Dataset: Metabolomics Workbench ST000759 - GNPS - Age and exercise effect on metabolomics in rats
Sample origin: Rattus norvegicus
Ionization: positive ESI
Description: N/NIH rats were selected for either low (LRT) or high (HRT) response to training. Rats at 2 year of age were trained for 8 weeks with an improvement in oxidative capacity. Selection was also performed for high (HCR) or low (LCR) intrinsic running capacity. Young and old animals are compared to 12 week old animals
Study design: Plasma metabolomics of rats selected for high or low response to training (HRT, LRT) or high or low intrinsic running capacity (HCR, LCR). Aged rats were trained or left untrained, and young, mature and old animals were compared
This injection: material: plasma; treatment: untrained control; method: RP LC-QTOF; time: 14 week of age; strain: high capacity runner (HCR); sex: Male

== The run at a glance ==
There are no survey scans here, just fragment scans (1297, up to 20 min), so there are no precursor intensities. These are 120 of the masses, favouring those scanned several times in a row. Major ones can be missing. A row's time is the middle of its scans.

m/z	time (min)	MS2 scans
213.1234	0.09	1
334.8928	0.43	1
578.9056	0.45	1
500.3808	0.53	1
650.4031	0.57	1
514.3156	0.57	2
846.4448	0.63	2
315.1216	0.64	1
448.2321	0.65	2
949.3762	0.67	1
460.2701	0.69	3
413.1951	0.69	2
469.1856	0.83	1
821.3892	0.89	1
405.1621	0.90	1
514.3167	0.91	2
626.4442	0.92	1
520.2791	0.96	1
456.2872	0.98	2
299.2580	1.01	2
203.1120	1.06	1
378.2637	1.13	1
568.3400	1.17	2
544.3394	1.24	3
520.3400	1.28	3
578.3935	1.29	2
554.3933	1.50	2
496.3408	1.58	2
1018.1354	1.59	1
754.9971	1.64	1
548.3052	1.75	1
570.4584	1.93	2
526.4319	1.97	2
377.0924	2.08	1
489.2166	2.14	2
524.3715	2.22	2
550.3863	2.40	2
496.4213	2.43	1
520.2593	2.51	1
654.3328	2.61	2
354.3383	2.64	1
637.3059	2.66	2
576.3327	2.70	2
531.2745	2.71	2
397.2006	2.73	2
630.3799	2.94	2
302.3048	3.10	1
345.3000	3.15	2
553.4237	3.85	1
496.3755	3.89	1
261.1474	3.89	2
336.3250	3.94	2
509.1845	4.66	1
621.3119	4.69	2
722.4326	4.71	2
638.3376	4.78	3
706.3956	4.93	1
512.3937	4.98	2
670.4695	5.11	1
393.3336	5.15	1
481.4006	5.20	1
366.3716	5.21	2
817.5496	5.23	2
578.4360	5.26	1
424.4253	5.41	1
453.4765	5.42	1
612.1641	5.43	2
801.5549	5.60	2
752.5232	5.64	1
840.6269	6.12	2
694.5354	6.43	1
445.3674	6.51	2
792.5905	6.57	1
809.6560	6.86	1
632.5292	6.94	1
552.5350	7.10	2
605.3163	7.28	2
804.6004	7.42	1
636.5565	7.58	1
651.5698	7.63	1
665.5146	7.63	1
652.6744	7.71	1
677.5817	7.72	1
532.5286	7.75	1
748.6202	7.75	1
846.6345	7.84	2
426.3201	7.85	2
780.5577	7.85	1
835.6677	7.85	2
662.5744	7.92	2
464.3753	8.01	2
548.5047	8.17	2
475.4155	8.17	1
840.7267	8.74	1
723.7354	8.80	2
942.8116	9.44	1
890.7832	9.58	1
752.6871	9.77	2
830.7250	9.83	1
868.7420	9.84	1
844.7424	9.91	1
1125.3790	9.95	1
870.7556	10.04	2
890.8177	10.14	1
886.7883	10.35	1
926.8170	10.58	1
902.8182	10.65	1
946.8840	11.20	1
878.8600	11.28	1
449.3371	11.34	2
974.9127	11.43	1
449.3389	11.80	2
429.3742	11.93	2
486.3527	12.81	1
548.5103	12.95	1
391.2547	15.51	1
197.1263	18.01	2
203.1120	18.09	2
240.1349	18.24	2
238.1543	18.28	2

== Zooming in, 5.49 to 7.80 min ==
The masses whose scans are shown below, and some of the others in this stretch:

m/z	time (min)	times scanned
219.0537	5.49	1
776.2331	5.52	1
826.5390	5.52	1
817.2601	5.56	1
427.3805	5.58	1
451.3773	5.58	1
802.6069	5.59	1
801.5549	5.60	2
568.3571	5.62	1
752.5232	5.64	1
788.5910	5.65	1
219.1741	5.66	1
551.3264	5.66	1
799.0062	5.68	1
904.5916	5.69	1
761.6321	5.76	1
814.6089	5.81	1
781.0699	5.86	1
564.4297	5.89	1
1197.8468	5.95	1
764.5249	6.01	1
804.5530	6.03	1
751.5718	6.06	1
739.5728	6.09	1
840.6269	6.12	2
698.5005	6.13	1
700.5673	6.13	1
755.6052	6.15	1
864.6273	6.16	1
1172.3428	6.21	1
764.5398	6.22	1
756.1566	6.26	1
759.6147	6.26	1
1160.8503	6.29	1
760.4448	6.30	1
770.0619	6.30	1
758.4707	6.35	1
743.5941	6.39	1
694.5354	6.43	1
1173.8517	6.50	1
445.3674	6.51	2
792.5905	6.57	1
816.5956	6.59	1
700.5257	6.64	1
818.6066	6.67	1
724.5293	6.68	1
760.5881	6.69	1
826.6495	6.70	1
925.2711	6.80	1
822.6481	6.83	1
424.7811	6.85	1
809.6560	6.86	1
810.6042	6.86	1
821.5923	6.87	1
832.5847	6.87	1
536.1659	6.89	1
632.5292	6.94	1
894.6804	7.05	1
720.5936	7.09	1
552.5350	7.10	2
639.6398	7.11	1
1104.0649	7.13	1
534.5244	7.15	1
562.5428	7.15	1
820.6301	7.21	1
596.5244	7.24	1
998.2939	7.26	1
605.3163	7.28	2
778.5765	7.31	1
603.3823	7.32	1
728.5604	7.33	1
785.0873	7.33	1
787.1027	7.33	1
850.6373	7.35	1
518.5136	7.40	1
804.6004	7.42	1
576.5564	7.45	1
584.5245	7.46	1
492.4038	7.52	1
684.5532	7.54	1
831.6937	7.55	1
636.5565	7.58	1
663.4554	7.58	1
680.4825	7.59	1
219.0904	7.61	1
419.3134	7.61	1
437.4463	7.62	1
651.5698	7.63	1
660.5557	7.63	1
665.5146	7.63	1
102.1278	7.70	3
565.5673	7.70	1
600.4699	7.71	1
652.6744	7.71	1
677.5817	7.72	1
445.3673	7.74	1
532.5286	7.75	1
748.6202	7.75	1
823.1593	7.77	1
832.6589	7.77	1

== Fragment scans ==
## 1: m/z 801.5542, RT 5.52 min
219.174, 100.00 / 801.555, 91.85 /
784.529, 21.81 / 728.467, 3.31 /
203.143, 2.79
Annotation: Tentatively Irganox 3114, CC(C)(C)c1cc(Cn2c(=O)n(Cc3cc(C(C)(C)C)c(O)c(C(C)(C)C)c3)c(=O)n(Cc3cc(C(C)(C)C)c(O)c(C(C)(C)C)c3)c2=O)cc(C(C)(C)C)c1O (C48H69N3O6, [M+NH4]+).
Chance of each structure for C48H69N3O6 [M+NH4]+: Irganox 3114, CC(C)(C)c1cc(Cn2c(=O)n(Cc3cc(C(C)(C)C)c(O)c(C(C)(C)C)c3)c(=O)n(Cc3cc(C(C)(C)C)c(O)c(C(C)(C)C)c3)c2=O)cc(C(C)(C)C)c1O, p=65% | something else, p=35%
Fragment ions: m/z 801.555 precursor | m/z 784.529 C48H70N3O6+ loss of NH3 | m/z 219.174 C15H23O+

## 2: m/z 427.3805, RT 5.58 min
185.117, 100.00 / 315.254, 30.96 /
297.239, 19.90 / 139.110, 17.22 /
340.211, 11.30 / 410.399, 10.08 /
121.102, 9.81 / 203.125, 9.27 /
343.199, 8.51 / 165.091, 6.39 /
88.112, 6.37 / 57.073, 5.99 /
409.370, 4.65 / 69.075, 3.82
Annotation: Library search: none. Tentative formulas, best first: C26H51O4+, score 0.84. Top candidate: [M+H]+ of C26H50O4. Under C26H51O4+: peaks explained: 409.370 C26H49O3+, 315.254 C18H35O4+, 185.117 C10H17O3+, 165.091 C10H13O2+, 121.102 C9H13+.

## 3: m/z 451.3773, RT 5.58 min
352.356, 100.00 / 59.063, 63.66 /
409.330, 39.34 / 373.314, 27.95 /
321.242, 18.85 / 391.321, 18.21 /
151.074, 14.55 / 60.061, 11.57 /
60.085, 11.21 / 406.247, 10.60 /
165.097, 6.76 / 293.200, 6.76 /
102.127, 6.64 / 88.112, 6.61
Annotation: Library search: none. No formula scored well. Losses from the precursor: C3H6 to 409.330. Small ions: 102.127 C6H16N+, 88.112 C5H14N+.

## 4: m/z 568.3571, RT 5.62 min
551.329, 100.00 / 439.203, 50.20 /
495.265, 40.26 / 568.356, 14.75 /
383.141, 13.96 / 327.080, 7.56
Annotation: Likely formula C34H47O4P ([M+NH4]+, ion C34H51NO4P+).
Chance of each structure for C34H47O4P [M+NH4]+: bis(2,4-ditert-butylphenyl) phenyl phosphate, CC(C)(C)c1ccc(OP(=O)(Oc2ccccc2)Oc2ccc(C(C)(C)C)cc2C(C)(C)C)c(C(C)(C)C)c1, p=22% | CC(C)(C)c1ccc(OP(=O)(Oc2ccc(C(C)(C)C)cc2)Oc2ccc(C(C)(C)C)cc2C(C)(C)C)cc1 (in silico), p=12% | something else, p=66%
Fragment ions: m/z 568.356 precursor | m/z 551.329 C34H48O4P+ loss of NH3 | m/z 495.265 C30H40O4P+ loss of C4H11N | m/z 439.203 C26H32O4P+ | m/z 383.141 C22H24O4P+ | m/z 327.080 C18H16O4P+

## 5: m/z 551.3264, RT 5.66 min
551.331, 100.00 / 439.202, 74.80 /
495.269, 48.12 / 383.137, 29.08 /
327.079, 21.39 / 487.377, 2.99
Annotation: Appears at about the same time as scan 4, and the two masses fit one molecule, C34H47O4P, as [M+NH4]+ there and [M+H]+ here. Tentatively bis(2,4-ditert-butylphenyl) phenyl phosphate, CC(C)(C)c1ccc(OP(=O)(Oc2ccccc2)Oc2ccc(C(C)(C)C)cc2C(C)(C)C)c(C(C)(C)C)c1 (C34H47O4P, [M+H]+). Class: Organic phosphoric acids and derivatives.
Chance of each structure for C34H47O4P [M+H]+: bis(2,4-ditert-butylphenyl) phenyl phosphate, CC(C)(C)c1ccc(OP(=O)(Oc2ccccc2)Oc2ccc(C(C)(C)C)cc2C(C)(C)C)c(C(C)(C)C)c1, p=55% | something else, p=45%
Fragment ions: m/z 551.331 precursor | m/z 495.269 C30H40O4P+ loss of C4H8 | m/z 439.202 C26H32O4P+ | m/z 327.079 C18H16O4P+

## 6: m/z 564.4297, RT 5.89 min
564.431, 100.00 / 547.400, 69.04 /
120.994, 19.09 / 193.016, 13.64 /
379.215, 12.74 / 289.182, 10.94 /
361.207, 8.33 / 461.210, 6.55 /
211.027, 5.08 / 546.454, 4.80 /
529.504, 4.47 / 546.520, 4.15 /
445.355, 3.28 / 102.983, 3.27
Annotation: Tentatively Propanoic acid, 3,3'-sulfonylbis-, didodecyl ester, CCCCCCCCCCCCOC(=O)CCS(=O)(=O)CCC(=O)OCCCCCCCCCCCC or a related isomer (C30H58O6S, [M+NH4]+).
Fragment ions: m/z 564.431 precursor | m/z 547.400 C30H59O6S+ loss of NH3 | m/z 445.355 C25H49O6+ | m/z 379.215 C18H35O6S+ | m/z 211.027 C6H11O6S+ | m/z 193.016 C6H9O5S+ | m/z 120.994 C3H5O3S+

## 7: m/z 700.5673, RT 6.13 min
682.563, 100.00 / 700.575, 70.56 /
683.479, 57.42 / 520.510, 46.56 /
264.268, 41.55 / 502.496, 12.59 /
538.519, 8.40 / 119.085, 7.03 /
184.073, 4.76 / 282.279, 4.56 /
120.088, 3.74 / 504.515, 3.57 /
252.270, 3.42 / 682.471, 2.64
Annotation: Tentative composition C40H78NO8+. This scan alone may not settle the call.
Fragment ions: m/z 700.575 precursor | m/z 682.563 C40H76NO7+ loss of H2O | m/z 538.519 C34H68NO3+ | m/z 520.510 C34H66NO2+ | m/z 502.496 C34H64NO+ | m/z 282.279 C18H36NO+ | m/z 264.268 C18H34N+ | m/z 119.085 C9H11+

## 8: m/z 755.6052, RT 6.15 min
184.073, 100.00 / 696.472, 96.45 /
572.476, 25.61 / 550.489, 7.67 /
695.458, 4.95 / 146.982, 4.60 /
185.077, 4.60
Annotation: Likely formula C43H83N2O6P ([M+H]+, ion C43H84N2O6P+).

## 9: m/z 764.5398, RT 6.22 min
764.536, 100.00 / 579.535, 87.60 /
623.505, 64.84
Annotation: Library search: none. No formula scored well.

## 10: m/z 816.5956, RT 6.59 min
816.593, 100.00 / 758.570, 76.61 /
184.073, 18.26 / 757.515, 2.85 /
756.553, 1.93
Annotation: Ion formula C48H83NO7P+; adduct and structure open. This scan alone may not settle the call.

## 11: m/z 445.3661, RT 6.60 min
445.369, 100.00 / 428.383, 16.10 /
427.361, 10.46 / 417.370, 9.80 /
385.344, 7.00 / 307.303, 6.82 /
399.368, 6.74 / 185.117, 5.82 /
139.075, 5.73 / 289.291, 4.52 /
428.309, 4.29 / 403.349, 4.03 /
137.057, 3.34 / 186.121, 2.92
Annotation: Tentative composition C29H49O3+. This scan alone may not settle the call.

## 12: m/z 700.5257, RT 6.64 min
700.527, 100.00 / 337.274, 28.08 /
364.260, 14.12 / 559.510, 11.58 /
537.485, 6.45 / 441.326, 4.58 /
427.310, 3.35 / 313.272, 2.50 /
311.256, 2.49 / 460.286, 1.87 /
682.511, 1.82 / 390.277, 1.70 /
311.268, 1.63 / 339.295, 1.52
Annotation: Tentatively the lipid PE O-34:3 (C39H74NO7P, [M+H]+).
Fragment ions: m/z 700.527 precursor | m/z 559.510 C37H67O3+ | m/z 537.485 C34H65O4+ | m/z 460.286 C23H43NO6P+ | m/z 390.277 C20H41NO4P+ | m/z 364.260 C18H39NO4P+ | m/z 337.274 C21H37O3+ | m/z 313.272 C19H37O3+

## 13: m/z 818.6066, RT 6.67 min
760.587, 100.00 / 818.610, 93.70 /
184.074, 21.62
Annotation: Tentative composition C48H85NO7P+. Another ion of the same compound would help confirm this.

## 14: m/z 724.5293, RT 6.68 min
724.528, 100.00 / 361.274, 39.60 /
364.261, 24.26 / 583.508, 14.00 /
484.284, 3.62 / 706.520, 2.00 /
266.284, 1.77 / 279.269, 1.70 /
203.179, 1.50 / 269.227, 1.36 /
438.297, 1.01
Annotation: Tentatively the lipid PE O-36:5 (C41H74NO7P, [M+H]+).
Fragment ions: m/z 724.528 precursor | m/z 706.520 C41H73NO6P+ loss of H2O | m/z 583.508 C39H67O3+ | m/z 484.284 C25H43NO6P+ | m/z 361.274 C23H37O3+ | m/z 279.269 C19H35O+ | m/z 266.284 C18H36N+

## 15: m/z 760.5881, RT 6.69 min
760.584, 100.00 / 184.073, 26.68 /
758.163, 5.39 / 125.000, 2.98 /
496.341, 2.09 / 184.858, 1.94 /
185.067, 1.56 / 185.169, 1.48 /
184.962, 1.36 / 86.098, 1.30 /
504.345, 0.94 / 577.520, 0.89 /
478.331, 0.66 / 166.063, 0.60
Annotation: PC 34:1, C42H82NO8P, [M+H]+; phosphatidylcholine by its class-specific fragments. Only the total of carbons and double bonds is known.
Fragment ions: m/z 760.584 precursor | m/z 496.341 C24H51NO7P+ | m/z 184.073 C5H15NO4P+ | m/z 125.000 C2H6O4P+ | m/z 86.098 C5H12N+

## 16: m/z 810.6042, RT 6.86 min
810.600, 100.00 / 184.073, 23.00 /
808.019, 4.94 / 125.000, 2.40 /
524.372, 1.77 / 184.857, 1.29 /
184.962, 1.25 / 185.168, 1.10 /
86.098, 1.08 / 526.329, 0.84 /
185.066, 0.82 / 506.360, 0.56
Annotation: phosphatidylcholine; PC 38:4; C46H84NO8P; [M+H]+.
Fragment ions: m/z 810.600 precursor | m/z 524.372 C26H55NO7P+ | m/z 184.073 C5H15NO4P+ | m/z 125.000 C2H6O4P+

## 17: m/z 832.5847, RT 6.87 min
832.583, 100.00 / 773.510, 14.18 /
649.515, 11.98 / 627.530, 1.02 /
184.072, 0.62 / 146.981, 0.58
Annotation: Comes out with scan 16, and the two masses fit one molecule, C46H84NO8P, as [M+H]+ there and [M+Na]+ here. That would make the ion C46H84NNaO8P+.
Fragment ions: m/z 832.583 precursor | m/z 773.510 C43H75NaO8P+ loss of C3H9N | m/z 146.981 C2H5NaO4P+

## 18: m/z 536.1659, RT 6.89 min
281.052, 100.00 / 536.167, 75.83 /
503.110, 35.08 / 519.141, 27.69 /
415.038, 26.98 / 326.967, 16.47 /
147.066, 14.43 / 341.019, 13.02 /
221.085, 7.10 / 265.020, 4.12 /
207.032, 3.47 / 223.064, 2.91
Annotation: Reads as siloxane background ion.

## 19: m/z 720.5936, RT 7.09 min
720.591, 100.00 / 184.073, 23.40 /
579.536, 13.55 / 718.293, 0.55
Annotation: Likely the lipid PC O-32:0 (C40H82NO7P, [M+H]+).
Fragment ions: m/z 720.591 precursor | m/z 579.536 C37H71O4+ | m/z 184.073 C5H15NO4P+

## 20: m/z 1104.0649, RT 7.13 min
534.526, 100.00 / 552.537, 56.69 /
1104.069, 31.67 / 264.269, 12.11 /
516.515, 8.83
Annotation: Tentative composition C70H139N2O6+. Some main peaks are unassigned, so the spectrum may be mixed.

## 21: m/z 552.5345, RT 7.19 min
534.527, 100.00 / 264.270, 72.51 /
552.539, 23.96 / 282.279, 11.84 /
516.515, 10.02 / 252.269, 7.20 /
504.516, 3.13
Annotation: Lipid: Cer 18:1;O2/17:0 (C35H69NO3, [M+H]+).
Fragment ions: m/z 552.539 precursor | m/z 534.527 C35H68NO2+ loss of H2O | m/z 516.515 C35H66NO+ loss of 2 H2O | m/z 282.279 C18H36NO+ | m/z 264.270 C18H34N+ | m/z 252.269 C17H34N+

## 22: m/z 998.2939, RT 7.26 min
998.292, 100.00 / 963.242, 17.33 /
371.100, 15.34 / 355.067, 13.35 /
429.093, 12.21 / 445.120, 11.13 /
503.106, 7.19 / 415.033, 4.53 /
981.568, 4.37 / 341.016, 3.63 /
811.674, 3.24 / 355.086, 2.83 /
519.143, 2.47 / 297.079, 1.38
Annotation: Reads as siloxane background ion.

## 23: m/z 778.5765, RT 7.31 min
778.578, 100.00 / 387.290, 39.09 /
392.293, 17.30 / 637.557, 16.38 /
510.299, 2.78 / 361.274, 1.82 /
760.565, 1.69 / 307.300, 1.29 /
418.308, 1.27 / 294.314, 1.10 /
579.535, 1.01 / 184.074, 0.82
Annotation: Tentatively the lipid PE O-40:6 (C45H80NO7P, [M+H]+).
Fragment ions: m/z 778.578 precursor | m/z 760.565 C45H79NO6P+ loss of H2O | m/z 637.557 C43H73O3+ | m/z 510.299 C27H45NO6P+ | m/z 387.290 C25H39O3+ | m/z 361.274 C23H37O3+

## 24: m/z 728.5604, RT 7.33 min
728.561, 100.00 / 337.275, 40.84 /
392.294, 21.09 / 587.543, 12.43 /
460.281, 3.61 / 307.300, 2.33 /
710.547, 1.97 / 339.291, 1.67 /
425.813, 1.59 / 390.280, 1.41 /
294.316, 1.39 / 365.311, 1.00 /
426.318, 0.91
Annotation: Tentatively the lipid PE O-36:3 (C41H78NO7P, [M+H]+).
Fragment ions: m/z 728.561 precursor | m/z 710.547 C41H77NO6P+ loss of H2O | m/z 587.543 C39H71O3+ | m/z 460.281 C23H43NO6P+ | m/z 339.291 C21H39O3+ | m/z 337.275 C21H37O3+ | m/z 307.300 C21H39O+

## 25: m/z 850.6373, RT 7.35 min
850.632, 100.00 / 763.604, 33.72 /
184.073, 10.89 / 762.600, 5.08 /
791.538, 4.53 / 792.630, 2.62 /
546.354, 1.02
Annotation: Likely formula C49H88NO8P ([M+H]+, ion C49H89NO8P+).
Fragment ions: m/z 850.632 precursor | m/z 184.073 C5H15NO4P+

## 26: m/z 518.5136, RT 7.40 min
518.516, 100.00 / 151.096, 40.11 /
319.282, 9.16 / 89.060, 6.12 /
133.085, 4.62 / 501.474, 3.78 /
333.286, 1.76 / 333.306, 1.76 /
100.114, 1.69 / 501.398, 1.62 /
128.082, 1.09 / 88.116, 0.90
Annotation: Likely formula C31H64O4 ([M+NH4]+, ion C31H68NO4+).
Chance of each structure for C31H64O4 [M+NH4]+: 2-[2-(2-pentacosoxyethoxy)ethoxy]ethanol, CCCCCCCCCCCCCCCCCCCCCCCCCOCCOCCOCCO, p=39% | 1-[2-[2-(2-dodecoxyethoxy)ethoxy]ethoxy]tridecane, CCCCCCCCCCCCCOCCOCCOCCOCCCCCCCCCCCC, p=19% | something else, p=42%
Fragment ions: m/z 518.516 precursor | m/z 151.096 C6H15O4+

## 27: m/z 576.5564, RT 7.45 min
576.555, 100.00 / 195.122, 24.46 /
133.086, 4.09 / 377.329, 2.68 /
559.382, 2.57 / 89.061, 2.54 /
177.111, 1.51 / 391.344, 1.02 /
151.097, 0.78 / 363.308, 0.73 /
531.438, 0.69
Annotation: Likely formula C34H70O5 ([M+NH4]+, ion C34H74NO5+).
Chance of each structure for C34H70O5 [M+NH4]+: CCCCCCCCCCCCCCCCCCCCCCCCCCOCCOCCOCCOCCO (in silico), p=17% | CCCCCCCCCCCCCOCCOCCOCCOCCOCCCCCCCCCCCCC, p=7% | something else, p=76%
Fragment ions: m/z 576.555 precursor | m/z 391.344 C22H47O5+ | m/z 377.329 C21H45O5+ | m/z 195.122 C8H19O5+

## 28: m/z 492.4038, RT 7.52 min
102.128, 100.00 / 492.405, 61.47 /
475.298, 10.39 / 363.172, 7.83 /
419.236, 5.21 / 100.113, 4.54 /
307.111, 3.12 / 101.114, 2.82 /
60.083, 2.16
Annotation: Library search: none. Tentative formulas, best first: C30H54NO4+, score 0.34. Small ions: 102.128 C6H16N+.

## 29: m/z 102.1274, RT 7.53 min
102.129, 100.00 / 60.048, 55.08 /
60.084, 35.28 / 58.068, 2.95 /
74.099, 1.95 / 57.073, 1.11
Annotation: Tentative composition C6H16N+.

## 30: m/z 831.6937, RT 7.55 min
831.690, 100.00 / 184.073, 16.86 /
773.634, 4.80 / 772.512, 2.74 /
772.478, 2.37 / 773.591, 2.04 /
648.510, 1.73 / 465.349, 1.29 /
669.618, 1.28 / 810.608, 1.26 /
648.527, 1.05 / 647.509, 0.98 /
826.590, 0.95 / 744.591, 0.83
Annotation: Tentatively the lipid SM 42:1;O3 (C47H95N2O7P, [M+H]+). This scan alone may not settle the call.
Fragment ions: m/z 831.690 precursor | m/z 744.591 C42H83NO7P+ loss of C5H13N | m/z 647.509 C35H72N2O6P+ | m/z 465.349 C23H50N2O5P+ | m/z 184.073 C5H15NO4P+

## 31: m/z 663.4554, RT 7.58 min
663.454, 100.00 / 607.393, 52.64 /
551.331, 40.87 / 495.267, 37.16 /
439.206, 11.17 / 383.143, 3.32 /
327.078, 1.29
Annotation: Tris(2,4-di-tert-butylphenyl)phosphate, C42H63O4P, [M+H]+, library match (level 2). SMILES CC(C)(C)c1ccc(OP(=O)(Oc2ccc(C(C)(C)C)cc2C(C)(C)C)Oc2ccc(C(C)(C)C)cc2C(C)(C)C)c(C(C)(C)C)c1.
Fragment ions: m/z 663.454 precursor | m/z 607.393 C38H56O4P+ loss of C4H8 | m/z 551.331 C34H48O4P+ | m/z 495.267 C30H40O4P+ | m/z 439.206 C26H32O4P+ | m/z 383.143 C22H24O4P+

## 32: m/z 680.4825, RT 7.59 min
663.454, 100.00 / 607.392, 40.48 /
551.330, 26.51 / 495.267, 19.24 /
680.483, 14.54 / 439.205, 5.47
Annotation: Comes out with scan 31, and the two masses fit one molecule, C42H63O4P, as [M+H]+ there and [M+NH4]+ here. [M+NH4]+ of C42H63O4P, probably Tris(2,4-di-tert-butylphenyl)phosphate, CC(C)(C)c1ccc(OP(=O)(Oc2ccc(C(C)(C)C)cc2C(C)(C)C)Oc2ccc(C(C)(C)C)cc2C(C)(C)C)c(C(C)(C)C)c1.
Chance of each structure for C42H63O4P [M+NH4]+: Tris(2,4-di-tert-butylphenyl)phosphate, CC(C)(C)c1ccc(OP(=O)(Oc2ccc(C(C)(C)C)cc2C(C)(C)C)Oc2ccc(C(C)(C)C)cc2C(C)(C)C)c(C(C)(C)C)c1, p=73% | tris(3,5-ditert-butylphenyl) phosphate, CC(C)(C)c1cc(OP(=O)(Oc2cc(C(C)(C)C)cc(C(C)(C)C)c2)Oc2cc(C(C)(C)C)cc(C(C)(C)C)c2)cc(C(C)(C)C)c1, p=4% | something else, p=23%
Fragment ions: m/z 680.483 precursor | m/z 663.454 C42H64O4P+ loss of NH3 | m/z 607.392 C38H56O4P+ loss of C4H11N | m/z 551.330 C34H48O4P+ | m/z 495.267 C30H40O4P+ | m/z 439.205 C26H32O4P+

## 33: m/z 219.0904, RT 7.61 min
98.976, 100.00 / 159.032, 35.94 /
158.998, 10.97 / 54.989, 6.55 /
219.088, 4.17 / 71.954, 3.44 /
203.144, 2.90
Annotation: Reads as metal adduct ion.

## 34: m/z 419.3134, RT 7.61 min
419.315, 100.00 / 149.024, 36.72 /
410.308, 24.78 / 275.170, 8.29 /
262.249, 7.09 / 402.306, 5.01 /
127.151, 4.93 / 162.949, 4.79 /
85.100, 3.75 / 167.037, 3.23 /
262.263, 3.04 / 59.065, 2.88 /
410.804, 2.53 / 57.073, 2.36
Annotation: Tentative composition C26H43O4+. Another ion of the same compound would help confirm this.

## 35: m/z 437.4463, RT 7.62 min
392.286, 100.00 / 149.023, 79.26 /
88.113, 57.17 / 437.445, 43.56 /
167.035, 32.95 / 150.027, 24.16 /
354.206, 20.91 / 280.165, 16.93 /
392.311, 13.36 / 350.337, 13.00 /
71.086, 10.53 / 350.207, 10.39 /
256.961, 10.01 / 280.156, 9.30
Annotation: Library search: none. No formula scored well. Small ions: 88.113 C5H14N+, 71.086 C5H11+.

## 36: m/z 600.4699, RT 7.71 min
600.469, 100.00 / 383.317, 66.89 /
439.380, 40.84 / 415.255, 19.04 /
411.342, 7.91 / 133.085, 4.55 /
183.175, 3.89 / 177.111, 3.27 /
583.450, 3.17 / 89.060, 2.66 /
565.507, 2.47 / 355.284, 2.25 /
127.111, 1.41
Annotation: Tentative composition C30H66NO10+. This scan alone may not settle the call.

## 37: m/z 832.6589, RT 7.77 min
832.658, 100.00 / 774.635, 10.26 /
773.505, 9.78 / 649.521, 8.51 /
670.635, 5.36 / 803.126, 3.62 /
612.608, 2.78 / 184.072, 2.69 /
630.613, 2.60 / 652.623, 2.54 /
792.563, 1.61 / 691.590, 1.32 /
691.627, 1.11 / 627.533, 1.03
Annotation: Likely the lipid HexCer 42:2;O2 (C48H91NO8, [M+Na]+). Another ion of the same compound would help confirm this.
Fragment ions: m/z 832.658 precursor | m/z 670.635 C41H84NO5+ | m/z 652.623 C41H82NO4+ | m/z 630.613 C40H81NNaO2+ | m/z 627.533 C39H72NaO4+

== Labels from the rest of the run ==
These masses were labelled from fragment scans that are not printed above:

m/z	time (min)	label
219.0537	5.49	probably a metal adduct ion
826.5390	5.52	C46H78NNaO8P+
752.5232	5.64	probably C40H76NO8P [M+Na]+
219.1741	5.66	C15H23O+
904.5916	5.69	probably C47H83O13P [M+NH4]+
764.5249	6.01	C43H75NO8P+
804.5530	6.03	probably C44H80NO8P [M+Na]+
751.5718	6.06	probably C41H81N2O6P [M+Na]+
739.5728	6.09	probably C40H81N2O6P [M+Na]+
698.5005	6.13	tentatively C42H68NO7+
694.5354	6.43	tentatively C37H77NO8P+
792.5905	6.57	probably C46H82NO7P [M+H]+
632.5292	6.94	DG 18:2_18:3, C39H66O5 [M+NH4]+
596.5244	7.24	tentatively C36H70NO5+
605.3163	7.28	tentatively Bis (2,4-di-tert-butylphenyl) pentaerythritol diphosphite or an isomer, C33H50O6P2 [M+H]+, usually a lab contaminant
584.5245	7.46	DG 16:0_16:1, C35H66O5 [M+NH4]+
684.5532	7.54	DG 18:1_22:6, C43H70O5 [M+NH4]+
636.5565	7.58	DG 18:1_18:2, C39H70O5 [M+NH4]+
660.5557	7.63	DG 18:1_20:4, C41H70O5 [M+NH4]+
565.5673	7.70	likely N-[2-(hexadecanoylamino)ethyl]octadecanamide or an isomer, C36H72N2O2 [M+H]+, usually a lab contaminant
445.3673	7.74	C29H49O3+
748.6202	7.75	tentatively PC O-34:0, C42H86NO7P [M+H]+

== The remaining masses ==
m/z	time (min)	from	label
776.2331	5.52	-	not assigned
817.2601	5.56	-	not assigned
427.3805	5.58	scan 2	not assigned
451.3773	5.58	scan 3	not assigned
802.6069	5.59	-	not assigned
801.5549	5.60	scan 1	tentatively Irganox 3114, C48H69N3O6 [M+NH4]+, usually a lab contaminant
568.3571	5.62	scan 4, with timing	probably [M+NH4]+ of the molecule that gives 551.3264 (tentatively bis(2,4-ditert-butylphenyl) phenyl phosphate), usually a lab contaminant
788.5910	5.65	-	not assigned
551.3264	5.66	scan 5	tentatively bis(2,4-ditert-butylphenyl) phenyl phosphate, C34H47O4P [M+H]+, usually a lab contaminant
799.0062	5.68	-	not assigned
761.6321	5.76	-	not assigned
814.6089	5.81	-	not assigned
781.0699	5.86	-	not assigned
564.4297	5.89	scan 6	tentatively Propanoic acid, 3,3'-sulfonylbis-, didodecyl ester or an isomer, C30H58O6S [M+NH4]+, usually a lab contaminant
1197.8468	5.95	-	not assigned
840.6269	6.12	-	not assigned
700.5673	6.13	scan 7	tentatively C40H78NO8+
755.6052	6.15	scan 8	probably C43H83N2O6P [M+H]+
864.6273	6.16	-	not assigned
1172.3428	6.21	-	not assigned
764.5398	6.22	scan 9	not assigned
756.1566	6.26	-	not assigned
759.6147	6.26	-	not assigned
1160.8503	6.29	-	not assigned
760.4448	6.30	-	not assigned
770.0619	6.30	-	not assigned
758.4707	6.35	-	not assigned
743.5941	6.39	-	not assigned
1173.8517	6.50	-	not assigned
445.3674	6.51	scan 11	tentatively C29H49O3+
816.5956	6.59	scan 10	probably C48H83NO7P+
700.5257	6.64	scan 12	tentatively PE O-34:3, C39H74NO7P [M+H]+
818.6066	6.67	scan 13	tentatively C48H85NO7P+
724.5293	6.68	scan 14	tentatively PE O-36:5, C41H74NO7P [M+H]+
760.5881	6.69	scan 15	PC 34:1, C42H82NO8P [M+H]+
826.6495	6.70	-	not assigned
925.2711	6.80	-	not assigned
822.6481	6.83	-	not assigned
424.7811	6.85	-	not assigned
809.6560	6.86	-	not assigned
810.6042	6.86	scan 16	PC 38:4, C46H84NO8P [M+H]+
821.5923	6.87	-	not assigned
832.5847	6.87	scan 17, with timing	probably [M+Na]+ of the molecule that gives 810.6042 (PC 38:4)
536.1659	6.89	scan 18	probably a siloxane background ion
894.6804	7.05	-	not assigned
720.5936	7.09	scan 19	likely PC O-32:0, C40H82NO7P [M+H]+
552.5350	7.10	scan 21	Cer 18:1;O2/17:0, C35H69NO3 [M+H]+
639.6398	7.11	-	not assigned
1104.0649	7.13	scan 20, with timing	probably [2M+H]+ of the molecule that gives 552.5350 (Cer 18:1;O2/17:0)
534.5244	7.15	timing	probably [M+H-H2O]+ of the molecule that gives 552.5350 (Cer 18:1;O2/17:0)
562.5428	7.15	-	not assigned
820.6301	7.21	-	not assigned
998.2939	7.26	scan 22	probably a siloxane background ion
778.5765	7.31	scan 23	tentatively PE O-40:6, C45H80NO7P [M+H]+
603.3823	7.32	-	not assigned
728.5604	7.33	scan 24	tentatively PE O-36:3, C41H78NO7P [M+H]+
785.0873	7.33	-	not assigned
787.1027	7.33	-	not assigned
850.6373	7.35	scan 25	probably C49H88NO8P [M+H]+
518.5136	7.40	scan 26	probably C31H64O4 [M+NH4]+
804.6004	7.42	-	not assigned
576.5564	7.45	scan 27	probably C34H70O5 [M+NH4]+
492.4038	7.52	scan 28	not assigned
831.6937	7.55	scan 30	tentatively SM 42:1;O3, C47H95N2O7P [M+H]+
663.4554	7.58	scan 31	putatively Tris(2,4-di-tert-butylphenyl)phosphate, C42H63O4P [M+H]+, usually a lab contaminant
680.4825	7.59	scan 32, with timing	probably [M+NH4]+ of the molecule that gives 663.4554 (putatively Tris(2,4-di-tert-butylphenyl)phosphate), usually a lab contaminant
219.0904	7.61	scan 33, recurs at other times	probably a metal adduct ion (perhaps background, or a peak's tail)
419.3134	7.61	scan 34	tentatively C26H43O4+
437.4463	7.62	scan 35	not assigned
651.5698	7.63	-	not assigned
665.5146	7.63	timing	probably [M+Na]+ of the molecule that gives 660.5557 (DG 18:1_20:4)
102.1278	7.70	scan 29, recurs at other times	tentatively C6H16N+ (perhaps background, or a peak's tail)
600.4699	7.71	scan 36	tentatively C30H66NO10+
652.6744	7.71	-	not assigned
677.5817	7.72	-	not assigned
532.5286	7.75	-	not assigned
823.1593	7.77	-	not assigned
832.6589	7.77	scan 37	likely HexCer 42:2;O2, C48H91NO8 [M+Na]+

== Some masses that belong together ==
- At 5.66 min, 2 masses probably come from one molecule, tentatively bis(2,4-ditert-butylphenyl) phenyl phosphate (C34H47O4P), usually a lab contaminant: 551.3264 [M+H]+ and 568.3571 [M+NH4]+.
- At 6.86 min, 2 masses probably come from one molecule, PC 38:4 (C46H84NO8P): 810.6042 [M+H]+ and 832.5847 [M+Na]+.
- At 7.10 min, 3 masses probably come from one molecule, Cer 18:1;O2/17:0 (C35H69NO3): 552.5350 [M+H]+, 534.5244 [M+H-H2O]+ and 1104.0649 [2M+H]+.
- At 7.58 min, 2 masses probably come from one molecule, putatively Tris(2,4-di-tert-butylphenyl)phosphate (C42H63O4P), usually a lab contaminant: 663.4554 [M+H]+ and 680.4825 [M+NH4]+.
- At 7.63 min, 2 masses probably come from one molecule, DG 18:1_20:4 (C41H70O5): 660.5557 [M+NH4]+ and 665.5146 [M+Na]+.